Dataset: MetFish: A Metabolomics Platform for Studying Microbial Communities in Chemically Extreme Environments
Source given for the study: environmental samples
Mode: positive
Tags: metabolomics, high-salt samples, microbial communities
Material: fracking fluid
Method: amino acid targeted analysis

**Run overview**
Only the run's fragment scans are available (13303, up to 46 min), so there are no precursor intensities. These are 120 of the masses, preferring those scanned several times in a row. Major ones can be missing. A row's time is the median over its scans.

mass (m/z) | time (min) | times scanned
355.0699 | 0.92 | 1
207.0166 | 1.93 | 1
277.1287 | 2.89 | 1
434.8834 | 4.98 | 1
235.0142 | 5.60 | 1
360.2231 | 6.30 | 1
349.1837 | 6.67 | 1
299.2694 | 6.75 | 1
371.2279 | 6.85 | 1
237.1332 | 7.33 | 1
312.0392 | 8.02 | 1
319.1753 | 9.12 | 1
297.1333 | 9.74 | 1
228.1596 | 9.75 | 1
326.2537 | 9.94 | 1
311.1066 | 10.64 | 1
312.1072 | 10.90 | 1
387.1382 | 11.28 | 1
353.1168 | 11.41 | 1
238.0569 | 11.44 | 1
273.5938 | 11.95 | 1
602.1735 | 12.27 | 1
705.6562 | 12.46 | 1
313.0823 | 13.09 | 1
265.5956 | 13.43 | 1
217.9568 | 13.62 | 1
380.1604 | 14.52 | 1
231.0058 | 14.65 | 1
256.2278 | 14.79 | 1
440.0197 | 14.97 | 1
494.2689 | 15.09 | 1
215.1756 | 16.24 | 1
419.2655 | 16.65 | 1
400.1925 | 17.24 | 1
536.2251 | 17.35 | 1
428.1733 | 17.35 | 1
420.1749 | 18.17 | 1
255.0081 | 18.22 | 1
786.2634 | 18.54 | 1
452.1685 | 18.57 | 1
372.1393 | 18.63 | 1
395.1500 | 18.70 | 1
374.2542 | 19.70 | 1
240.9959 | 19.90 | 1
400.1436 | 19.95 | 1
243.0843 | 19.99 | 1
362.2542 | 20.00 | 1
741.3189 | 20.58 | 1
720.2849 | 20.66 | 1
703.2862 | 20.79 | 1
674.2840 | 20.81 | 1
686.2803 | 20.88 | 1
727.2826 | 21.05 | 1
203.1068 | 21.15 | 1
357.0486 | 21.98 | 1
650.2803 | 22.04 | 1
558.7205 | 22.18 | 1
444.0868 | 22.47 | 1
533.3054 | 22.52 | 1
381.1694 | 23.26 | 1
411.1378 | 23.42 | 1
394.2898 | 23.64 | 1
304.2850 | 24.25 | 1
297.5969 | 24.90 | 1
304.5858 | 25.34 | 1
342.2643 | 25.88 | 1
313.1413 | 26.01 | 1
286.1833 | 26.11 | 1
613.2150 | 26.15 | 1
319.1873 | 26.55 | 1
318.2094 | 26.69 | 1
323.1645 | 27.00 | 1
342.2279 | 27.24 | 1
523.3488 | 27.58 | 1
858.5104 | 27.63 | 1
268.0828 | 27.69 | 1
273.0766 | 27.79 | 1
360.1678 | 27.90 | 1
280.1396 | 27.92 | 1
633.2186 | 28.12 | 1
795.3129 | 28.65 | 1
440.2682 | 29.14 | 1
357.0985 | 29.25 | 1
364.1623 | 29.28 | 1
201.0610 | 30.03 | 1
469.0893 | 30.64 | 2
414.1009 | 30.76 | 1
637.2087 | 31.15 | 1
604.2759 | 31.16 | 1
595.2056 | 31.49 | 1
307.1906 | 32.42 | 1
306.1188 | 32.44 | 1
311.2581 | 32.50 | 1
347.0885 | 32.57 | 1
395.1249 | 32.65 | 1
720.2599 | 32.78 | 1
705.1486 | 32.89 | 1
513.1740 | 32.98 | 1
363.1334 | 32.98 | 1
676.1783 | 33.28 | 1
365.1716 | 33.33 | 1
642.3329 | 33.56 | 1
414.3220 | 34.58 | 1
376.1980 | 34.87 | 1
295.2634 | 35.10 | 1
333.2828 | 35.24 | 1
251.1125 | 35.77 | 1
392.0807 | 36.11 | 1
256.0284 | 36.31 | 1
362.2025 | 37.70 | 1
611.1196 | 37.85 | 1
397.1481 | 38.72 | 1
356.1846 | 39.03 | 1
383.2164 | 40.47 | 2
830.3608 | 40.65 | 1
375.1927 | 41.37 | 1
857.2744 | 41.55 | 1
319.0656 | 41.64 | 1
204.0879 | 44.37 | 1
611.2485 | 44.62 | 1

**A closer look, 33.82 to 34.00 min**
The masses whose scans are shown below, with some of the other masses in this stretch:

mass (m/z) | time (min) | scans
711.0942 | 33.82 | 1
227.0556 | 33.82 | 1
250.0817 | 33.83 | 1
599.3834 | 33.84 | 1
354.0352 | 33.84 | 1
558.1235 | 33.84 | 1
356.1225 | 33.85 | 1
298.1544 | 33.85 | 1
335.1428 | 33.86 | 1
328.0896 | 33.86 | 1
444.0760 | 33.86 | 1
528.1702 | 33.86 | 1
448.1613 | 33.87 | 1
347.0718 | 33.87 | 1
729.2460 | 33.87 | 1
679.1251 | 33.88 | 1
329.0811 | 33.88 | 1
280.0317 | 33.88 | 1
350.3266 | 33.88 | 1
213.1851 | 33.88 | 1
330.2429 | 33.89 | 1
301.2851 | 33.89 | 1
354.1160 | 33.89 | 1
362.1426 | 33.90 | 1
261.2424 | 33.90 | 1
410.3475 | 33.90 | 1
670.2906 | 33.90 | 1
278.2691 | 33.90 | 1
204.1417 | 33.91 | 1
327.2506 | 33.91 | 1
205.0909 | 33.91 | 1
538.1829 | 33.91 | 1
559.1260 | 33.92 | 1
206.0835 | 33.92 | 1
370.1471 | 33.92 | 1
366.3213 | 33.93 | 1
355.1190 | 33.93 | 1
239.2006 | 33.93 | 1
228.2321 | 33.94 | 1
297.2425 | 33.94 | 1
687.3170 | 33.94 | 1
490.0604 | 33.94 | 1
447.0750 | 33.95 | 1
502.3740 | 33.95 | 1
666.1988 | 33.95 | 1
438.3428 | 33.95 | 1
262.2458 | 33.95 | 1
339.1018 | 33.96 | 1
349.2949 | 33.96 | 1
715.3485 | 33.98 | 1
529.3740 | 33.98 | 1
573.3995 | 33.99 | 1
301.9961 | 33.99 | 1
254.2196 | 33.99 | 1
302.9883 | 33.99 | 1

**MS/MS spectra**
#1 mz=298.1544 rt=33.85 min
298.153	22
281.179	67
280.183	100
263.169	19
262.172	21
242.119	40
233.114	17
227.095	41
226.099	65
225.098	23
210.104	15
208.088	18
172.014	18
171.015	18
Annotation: No formula scored well. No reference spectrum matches.

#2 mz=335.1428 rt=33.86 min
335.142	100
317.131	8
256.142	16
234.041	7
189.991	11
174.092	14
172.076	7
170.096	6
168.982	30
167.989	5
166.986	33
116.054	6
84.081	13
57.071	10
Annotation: Likely calcium adduct ion: CaC11H27N4O3S+. Confidence 0.53.

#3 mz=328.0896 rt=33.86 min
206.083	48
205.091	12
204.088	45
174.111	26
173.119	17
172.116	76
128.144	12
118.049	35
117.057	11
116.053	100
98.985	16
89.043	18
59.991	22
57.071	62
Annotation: Low-mass fragments fit 57.071 C4H9+. No formula scored well. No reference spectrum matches.

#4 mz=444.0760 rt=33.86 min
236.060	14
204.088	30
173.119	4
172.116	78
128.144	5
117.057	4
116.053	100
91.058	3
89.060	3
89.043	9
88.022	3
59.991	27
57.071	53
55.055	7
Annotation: Candidate ion formulas, none certain: C21H18NO8S+ 0.61. Assuming C21H18NO8S+: peaks explained: 116.053 C5H10NS+, 89.043 C4H9S+, 59.991 CH2NS+, 57.071 C4H9+, 55.055 C4H7+. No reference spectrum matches.

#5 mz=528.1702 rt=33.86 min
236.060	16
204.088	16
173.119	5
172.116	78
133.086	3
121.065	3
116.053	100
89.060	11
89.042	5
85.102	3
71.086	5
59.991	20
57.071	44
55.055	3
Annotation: Low-mass fragments fit 89.060 C4H9O2+, 71.086 C5H11+, 57.071 C4H9+. Candidate ion formulas, none certain: C27H30NO8S+ 0.46. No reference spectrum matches.

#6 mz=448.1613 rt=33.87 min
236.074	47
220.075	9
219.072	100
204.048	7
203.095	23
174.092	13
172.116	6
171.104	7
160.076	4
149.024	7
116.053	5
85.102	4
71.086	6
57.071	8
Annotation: Low-mass fragments fit 71.086 C5H11+, 57.071 C4H9+. No formula scored well. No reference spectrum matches.

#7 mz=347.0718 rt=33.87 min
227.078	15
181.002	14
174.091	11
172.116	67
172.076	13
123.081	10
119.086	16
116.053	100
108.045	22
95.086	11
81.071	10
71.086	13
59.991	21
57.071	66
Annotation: Low-mass fragments fit 123.081 C8H11O+, 119.086 C9H11+, 108.045 C6H6NO+, 95.086 C7H11+, 81.071 C6H9+, 71.086 C5H11+, 57.071 C4H9+. No formula scored well. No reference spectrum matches.

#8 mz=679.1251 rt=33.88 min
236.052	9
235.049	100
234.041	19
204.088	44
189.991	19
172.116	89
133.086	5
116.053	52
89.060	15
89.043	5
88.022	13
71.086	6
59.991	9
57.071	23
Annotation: Low-mass fragments fit 89.060 C4H9O2+, 71.086 C5H11+, 57.071 C4H9+. No formula scored well. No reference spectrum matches.

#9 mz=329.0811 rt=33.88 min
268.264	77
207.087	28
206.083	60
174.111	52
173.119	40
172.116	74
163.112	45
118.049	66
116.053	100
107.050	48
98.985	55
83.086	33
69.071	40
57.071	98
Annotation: Low-mass fragments fit 107.050 C7H7O+, 83.086 C6H11+, 69.071 C5H9+, 57.071 C4H9+. No formula scored well. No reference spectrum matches.

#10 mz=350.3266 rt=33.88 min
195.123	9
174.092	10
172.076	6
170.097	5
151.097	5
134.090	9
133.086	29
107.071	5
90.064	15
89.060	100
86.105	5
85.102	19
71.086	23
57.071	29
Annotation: [M+NH4]+ of C19H40O4; a weak lead is 2-[2-(2-tridecoxyethoxy)ethoxy]ethanol, CCCCCCCCCCCCCOCCOCCOCCO or something close to it. Confidence 0.52. Likely class: Organooxygen compounds.
Annotated peaks:
  57.071 = C4H9+
  71.086 = C5H11+
  85.102 = C6H13+
  107.071 = C4H11O3+
  151.097 = C6H15O4+ loss of C13H29N

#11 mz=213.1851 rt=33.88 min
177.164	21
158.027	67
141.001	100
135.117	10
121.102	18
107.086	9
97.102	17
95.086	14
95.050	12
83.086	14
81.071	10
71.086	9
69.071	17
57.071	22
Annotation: Likely formula C13H24O2 ([M+H]+, ion C13H25O2+). Much of the strong signal is not assigned to this ion.

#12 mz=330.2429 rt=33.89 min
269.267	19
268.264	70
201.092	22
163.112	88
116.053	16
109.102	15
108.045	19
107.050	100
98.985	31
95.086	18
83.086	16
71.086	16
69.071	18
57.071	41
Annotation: Ion formula probably C21H32NO2+. Confidence 0.86.
Annotated peaks:
  57.071 = C4H9+
  69.071 = C5H9+
  71.086 = C5H11+
  83.086 = C6H11+
  95.086 = C7H11+
  107.050 = C7H7O+
  108.045 = C6H6NO+
  109.102 = C8H13+
  163.112 = C11H15O+ loss of C10H17NO
  201.092 = C13H13O2+ loss of C8H19N

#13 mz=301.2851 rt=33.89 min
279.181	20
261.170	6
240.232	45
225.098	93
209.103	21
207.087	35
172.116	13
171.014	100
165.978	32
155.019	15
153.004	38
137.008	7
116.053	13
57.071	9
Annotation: Ion formula probably C17H37N2O2+. This spectrum alone may not be enough to confirm it.

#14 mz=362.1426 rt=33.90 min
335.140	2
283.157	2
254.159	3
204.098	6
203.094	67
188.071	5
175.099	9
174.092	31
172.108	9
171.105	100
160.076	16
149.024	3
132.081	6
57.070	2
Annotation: Candidate ion formulas, none certain: C19H24NO4S+ 0.62. Top candidate: [M+H]+ of C19H23NO4S. Assuming C19H24NO4S+: assigned product ions: 160.076 C10H10NO+, 132.081 C9H10N+. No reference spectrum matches.

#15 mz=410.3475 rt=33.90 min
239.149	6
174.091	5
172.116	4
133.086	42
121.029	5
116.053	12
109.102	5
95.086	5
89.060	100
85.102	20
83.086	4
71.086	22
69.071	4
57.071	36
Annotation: [M+NH4]+ of C21H44O6; a weak lead is 2-[2-[2-[2-(2-undecoxyethoxy)ethoxy]ethoxy]ethoxy]ethanol, CCCCCCCCCCCOCCOCCOCCOCCOCCO or something close to it. Confidence 0.52. Likely class: Organooxygen compounds.
Annotated peaks:
  57.071 = C4H9+
  71.086 = C5H11+
  85.102 = C6H13+
  95.086 = C7H11+
  109.102 = C8H13+
  239.149 = C10H23O6+ loss of C11H25N
Candidates for C21H44O6 [M+NH4]+, with the chance of each:
  33% 2-[2-[2-[2-(2-undecoxyethoxy)ethoxy]ethoxy]ethoxy]ethanol, CCCCCCCCCCCOCCOCCOCCOCCOCCO
  6% CC(C)CCCCCCCCOCCOCCOCCOCCOCCO
  5% CCCCCCCC(C)CCOCCOCCOCCOCCOCCO
  5% CCC(C)CCCCCCCOCCOCCOCCOCCOCCO
  51% not listed

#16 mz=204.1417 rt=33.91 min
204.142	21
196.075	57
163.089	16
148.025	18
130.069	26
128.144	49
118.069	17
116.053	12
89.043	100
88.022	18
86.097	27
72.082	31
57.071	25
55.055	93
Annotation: Likely formula C10H21NOS ([M+H]+, ion C10H22NOS+). Confidence 0.85.
Annotated peaks:
  55.055 = C4H7+ loss of C6H15NOS
  57.071 = C4H9+ loss of C6H13NOS
  72.082 = C4H10N+ loss of C6H12OS
  86.097 = C5H12N+ loss of C5H10OS
  88.022 = C3H6NS+ loss of C7H16O
  89.043 = C4H9S+ loss of C6H13NO
  116.053 = C5H10NS+ loss of C5H12O
  118.069 = C5H12NS+ loss of C5H10O
  128.144 = C8H18N+ loss of C2H4OS
  130.069 = C6H12NS+ loss of C4H10O
  204.142 = C10H22NOS+ (precursor)
Candidates for C10H21NOS [M+H]+, with the chance of each:
  31% Pebulate, CCCCN(CC)C(=O)SCCC
  5% 2-methyl-4-(methylamino)-7-(methylsulfanyl)heptan-3-one, CNC(CCCSC)C(=O)C(C)C
  4% 2-butylsulfanyl-2-ethylbutanamide, CCCCSC(CC)(CC)C(N)=O
  60% not listed

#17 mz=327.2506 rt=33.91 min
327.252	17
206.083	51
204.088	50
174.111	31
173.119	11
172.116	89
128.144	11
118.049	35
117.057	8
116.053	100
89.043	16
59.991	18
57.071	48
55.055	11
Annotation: Low-mass fragments fit 128.144 C8H18N+, 57.071 C4H9+, 55.055 C4H7+. No formula scored well. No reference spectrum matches.

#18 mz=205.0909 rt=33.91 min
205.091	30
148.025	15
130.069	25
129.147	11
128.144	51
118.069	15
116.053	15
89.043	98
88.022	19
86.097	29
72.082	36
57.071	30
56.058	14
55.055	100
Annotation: Ion formula probably C9H18NS2+. What was isolated is the M+1 isotope of that ion. Confidence 0.90.

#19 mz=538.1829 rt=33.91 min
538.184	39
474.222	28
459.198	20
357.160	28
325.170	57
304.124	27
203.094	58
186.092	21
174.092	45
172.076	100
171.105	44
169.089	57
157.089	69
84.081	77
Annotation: Low-mass fragments fit 84.081 C5H10N+. Commonly read as 84.081 (lysine or pipecolate immonium), though other structures fit. No formula scored well. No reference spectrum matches.

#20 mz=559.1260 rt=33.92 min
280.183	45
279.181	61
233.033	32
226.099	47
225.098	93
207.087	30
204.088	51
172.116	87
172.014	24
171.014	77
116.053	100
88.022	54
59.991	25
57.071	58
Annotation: Low-mass fragments fit 57.071 C4H9+. No formula scored well. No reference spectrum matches.

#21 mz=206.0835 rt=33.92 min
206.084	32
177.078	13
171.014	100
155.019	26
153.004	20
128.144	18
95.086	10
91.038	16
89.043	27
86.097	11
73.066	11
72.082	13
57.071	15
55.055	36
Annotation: Low-mass fragments fit 95.086 C7H11+, 86.097 C5H12N+, 73.066 C4H9O+, 72.082 C4H10N+, 57.071 C4H9+, 55.055 C4H7+. No formula scored well. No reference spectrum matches.

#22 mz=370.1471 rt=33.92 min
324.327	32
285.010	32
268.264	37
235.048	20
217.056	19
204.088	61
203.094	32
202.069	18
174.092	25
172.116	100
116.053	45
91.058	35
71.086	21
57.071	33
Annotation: Low-mass fragments fit 71.086 C5H11+, 57.071 C4H9+. No formula scored well. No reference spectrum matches.

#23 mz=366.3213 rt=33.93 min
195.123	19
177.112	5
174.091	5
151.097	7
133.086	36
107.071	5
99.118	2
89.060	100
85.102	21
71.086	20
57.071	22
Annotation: [M+NH4]+ of C19H40O5; a weak lead is 2-[2-[2-(2-undecoxyethoxy)ethoxy]ethoxy]ethanol, CCCCCCCCCCCOCCOCCOCCOCCO or something close to it. Confidence 0.52. Likely class: Organooxygen compounds.
Annotated peaks:
  57.071 = C4H9+
  71.086 = C5H11+
  85.102 = C6H13+
  107.071 = C4H11O3+
  151.097 = C6H15O4+
  195.123 = C8H19O5+ loss of C11H25N
Candidates for C19H40O5 [M+NH4]+, with the chance of each:
  30% 2-[2-[2-(2-undecoxyethoxy)ethoxy]ethoxy]ethanol, CCCCCCCCCCCOCCOCCOCCOCCO
  4% 2-[2-[2-[2-(9-methyldecoxy)ethoxy]ethoxy]ethoxy]ethanol, CC(C)CCCCCCCCOCCOCCOCCOCCO
  66% not listed

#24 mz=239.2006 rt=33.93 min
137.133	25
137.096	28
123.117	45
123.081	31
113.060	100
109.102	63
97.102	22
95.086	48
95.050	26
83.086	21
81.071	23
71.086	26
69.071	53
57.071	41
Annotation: Likely formula C15H26O2 ([M+H]+, ion C15H27O2+). Confidence 0.73.
Annotated peaks:
  57.071 = C4H9+ loss of C11H18O2
  69.071 = C5H9+ loss of C10H18O2
  71.086 = C5H11+ loss of C10H16O2
  81.071 = C6H9+ loss of C9H18O2
  83.086 = C6H11+ loss of C9H16O2
  95.050 = C6H7O+ loss of C9H20O
  95.086 = C7H11+ loss of C8H16O2
  97.102 = C7H13+ loss of C8H14O2
  109.102 = C8H13+ loss of C7H14O2
  113.060 = C6H9O2+ loss of C9H18
  123.081 = C8H11O+ loss of C7H16O
  123.117 = C9H15+ loss of C6H12O2
  137.096 = C9H13O+ loss of C6H14O
  137.133 = C10H17+ loss of C5H10O2

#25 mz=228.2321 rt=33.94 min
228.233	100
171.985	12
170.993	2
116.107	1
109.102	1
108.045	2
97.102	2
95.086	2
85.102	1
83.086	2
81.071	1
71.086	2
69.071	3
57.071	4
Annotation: Ion formula probably C14H30NO+. Confidence 0.85.
Annotated peaks:
  57.071 = C4H9+ loss of C10H21NO
  69.071 = C5H9+ loss of C9H21NO
  71.086 = C5H11+ loss of C9H19NO
  81.071 = C6H9+
  83.086 = C6H11+ loss of C8H19NO
  85.102 = C6H13+ loss of C8H17NO
  95.086 = C7H11+
  97.102 = C7H13+ loss of C7H17NO
  109.102 = C8H13+
  116.107 = C6H14NO+ loss of C8H16
  228.233 = C14H30NO+ (precursor)

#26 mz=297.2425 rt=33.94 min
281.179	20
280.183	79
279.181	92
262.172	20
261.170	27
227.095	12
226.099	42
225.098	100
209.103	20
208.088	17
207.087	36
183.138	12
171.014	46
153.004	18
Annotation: Ion formula probably C18H33O3+. Much of the strong signal is not assigned to this ion.

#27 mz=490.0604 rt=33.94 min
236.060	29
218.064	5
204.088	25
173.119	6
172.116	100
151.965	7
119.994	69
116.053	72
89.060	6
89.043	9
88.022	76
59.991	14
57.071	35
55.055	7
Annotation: Low-mass fragments fit 89.060 C4H9O2+, 57.071 C4H9+, 55.055 C4H7+. No formula scored well. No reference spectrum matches.

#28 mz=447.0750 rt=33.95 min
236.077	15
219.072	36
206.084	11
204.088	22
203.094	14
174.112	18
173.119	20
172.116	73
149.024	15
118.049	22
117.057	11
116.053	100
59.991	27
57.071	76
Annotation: Low-mass fragments fit 57.071 C4H9+. No formula scored well. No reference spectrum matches.

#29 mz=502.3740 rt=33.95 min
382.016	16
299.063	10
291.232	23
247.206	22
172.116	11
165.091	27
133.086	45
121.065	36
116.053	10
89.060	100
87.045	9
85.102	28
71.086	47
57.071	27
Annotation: Likely formula C27H48O7 ([M+NH4]+, ion C27H52NO7+). Confidence 0.91. Likely class: Benzene and substituted derivatives.
Annotated peaks:
  57.071 = C4H9+
  71.086 = C5H11+
  85.102 = C6H13+
  87.045 = C4H7O2+
  121.065 = C8H9O+
  165.091 = C10H13O2+
  247.206 = C17H27O+
Candidates for C27H48O7 [M+NH4]+, with the chance of each:
  21% CCCCCCC(C)(C)c1ccc(OCCOCCOCCOCCOCCOCCO)cc1
  14% CCCCCCCCCc1ccc(OCCOCCOCCOCCOCCOCCO)cc1
  65% not listed

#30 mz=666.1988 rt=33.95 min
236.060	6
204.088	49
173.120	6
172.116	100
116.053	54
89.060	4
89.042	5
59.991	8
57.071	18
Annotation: Low-mass fragments fit 57.071 C4H9+. Candidate ion formulas, none certain: C32H37NNaO11S+ 0.23. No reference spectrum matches.

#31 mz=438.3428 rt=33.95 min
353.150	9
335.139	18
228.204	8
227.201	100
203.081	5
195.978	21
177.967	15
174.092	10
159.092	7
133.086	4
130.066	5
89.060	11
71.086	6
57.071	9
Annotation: Low-mass fragments fit 159.092 C10H11N2+, 89.060 C4H9O2+, 71.086 C5H11+, 57.071 C4H9+. Candidate ion formulas, none certain: C22H48NO7+ 0.22. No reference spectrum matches.

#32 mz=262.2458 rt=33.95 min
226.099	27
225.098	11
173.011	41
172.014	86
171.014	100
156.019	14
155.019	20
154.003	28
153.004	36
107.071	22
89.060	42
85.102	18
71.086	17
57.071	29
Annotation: Low-mass fragments fit 57.071 C4H9+. No formula scored well. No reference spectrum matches.

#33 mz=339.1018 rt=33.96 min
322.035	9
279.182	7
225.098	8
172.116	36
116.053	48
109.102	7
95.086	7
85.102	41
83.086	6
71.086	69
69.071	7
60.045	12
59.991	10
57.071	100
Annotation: Likely formula C16H22N2S3 ([M+H]+, ion C16H23N2S3+). Confidence 0.82.
Annotated peaks:
  57.071 = C4H9+
  59.991 = CH2NS+
  69.071 = C5H9+
  71.086 = C5H11+
  83.086 = C6H11+
  85.102 = C6H13+
  95.086 = C7H11+
  109.102 = C8H13+
  116.053 = C5H10NS+
  172.116 = C9H18NS+ loss of C7H5NS2

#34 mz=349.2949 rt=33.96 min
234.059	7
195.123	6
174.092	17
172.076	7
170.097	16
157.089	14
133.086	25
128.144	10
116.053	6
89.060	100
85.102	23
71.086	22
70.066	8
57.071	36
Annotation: Comes out with scan 23, and together they fit one molecule, C19H40O5, as [M+NH4]+ there and [M+H]+ here. [M+H]+ of C19H40O5; a weak lead is 2-[2-[2-(2-undecoxyethoxy)ethoxy]ethoxy]ethanol, CCCCCCCCCCCOCCOCCOCCOCCO or something close to it. Confidence 0.68. Likely class: Organooxygen compounds.
Annotated peaks:
  57.071 = C4H9+
  71.086 = C5H11+
  85.102 = C6H13+
  195.123 = C8H19O5+ loss of C11H22

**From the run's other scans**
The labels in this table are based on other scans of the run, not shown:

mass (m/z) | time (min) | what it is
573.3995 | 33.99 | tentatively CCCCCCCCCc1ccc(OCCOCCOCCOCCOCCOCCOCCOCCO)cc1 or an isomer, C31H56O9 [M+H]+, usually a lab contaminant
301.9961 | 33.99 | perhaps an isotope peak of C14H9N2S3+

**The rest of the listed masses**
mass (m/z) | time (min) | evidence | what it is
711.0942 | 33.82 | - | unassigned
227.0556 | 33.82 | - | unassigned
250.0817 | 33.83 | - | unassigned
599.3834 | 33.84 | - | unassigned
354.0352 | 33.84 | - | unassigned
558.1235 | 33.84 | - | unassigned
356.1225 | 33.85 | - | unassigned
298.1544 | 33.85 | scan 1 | unassigned
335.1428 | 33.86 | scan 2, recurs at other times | probably a calcium adduct ion (perhaps background, or a peak's tail)
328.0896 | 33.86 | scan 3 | unassigned
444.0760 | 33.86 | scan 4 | unassigned
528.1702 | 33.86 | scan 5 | unassigned
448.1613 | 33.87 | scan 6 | unassigned
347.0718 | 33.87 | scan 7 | unassigned
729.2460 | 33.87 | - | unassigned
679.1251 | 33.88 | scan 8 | unassigned
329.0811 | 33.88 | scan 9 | unassigned
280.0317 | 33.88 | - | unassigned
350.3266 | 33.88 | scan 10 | tentatively 2-[2-(2-tridecoxyethoxy)ethoxy]ethanol or an isomer, C19H40O4 [M+NH4]+, usually a lab contaminant
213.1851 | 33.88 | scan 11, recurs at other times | probably C13H24O2 [M+H]+ (the spectrum may be mixed) (perhaps background, or a peak's tail)
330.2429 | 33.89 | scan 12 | tentatively C21H32NO2+
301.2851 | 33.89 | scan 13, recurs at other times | tentatively C17H37N2O2+ (perhaps background, or a peak's tail)
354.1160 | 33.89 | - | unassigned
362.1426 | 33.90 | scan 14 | unassigned
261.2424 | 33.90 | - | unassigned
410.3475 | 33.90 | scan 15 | tentatively 2-[2-[2-[2-(2-undecoxyethoxy)ethoxy]ethoxy]ethoxy]ethanol or an isomer, C21H44O6 [M+NH4]+, usually a lab contaminant
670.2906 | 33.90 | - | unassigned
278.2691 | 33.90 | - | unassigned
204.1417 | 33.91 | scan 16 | probably C10H21NOS [M+H]+
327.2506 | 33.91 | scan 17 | unassigned
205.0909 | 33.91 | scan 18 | perhaps an isotope peak of C9H18NS2+
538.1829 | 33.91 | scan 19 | unassigned
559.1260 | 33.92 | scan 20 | unassigned
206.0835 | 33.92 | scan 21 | unassigned
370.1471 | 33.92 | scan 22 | unassigned
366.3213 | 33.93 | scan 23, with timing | probably [M+NH4]+ of the molecule that gives 349.2949 (C19H40O5), usually a lab contaminant
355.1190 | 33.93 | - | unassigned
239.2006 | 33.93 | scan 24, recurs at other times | probably C15H26O2 [M+H]+ (perhaps background, or a peak's tail)
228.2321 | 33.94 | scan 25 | tentatively C14H30NO+
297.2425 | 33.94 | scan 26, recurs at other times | tentatively C18H33O3+ (the spectrum may be mixed) (perhaps background, or a peak's tail)
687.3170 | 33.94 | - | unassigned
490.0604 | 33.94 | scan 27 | unassigned
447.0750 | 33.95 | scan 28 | unassigned
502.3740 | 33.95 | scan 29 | probably C27H48O7 [M+NH4]+
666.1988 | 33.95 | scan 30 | unassigned
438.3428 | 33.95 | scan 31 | unassigned
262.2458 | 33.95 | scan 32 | unassigned
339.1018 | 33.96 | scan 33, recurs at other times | probably C16H22N2S3 [M+H]+ (perhaps background, or a peak's tail)
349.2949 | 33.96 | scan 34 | tentatively 2-[2-[2-(2-undecoxyethoxy)ethoxy]ethoxy]ethanol or an isomer, C19H40O5 [M+H]+, usually a lab contaminant
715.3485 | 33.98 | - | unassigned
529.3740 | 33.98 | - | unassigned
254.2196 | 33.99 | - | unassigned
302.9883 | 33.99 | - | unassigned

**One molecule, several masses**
- At 33.96 min, 2 masses probably come from one molecule, tentatively 2-[2-[2-(2-undecoxyethoxy)ethoxy]ethoxy]ethanol or an isomer (C19H40O5), usually a lab contaminant: 349.2949 [M+H]+ and 366.3213 [M+NH4]+.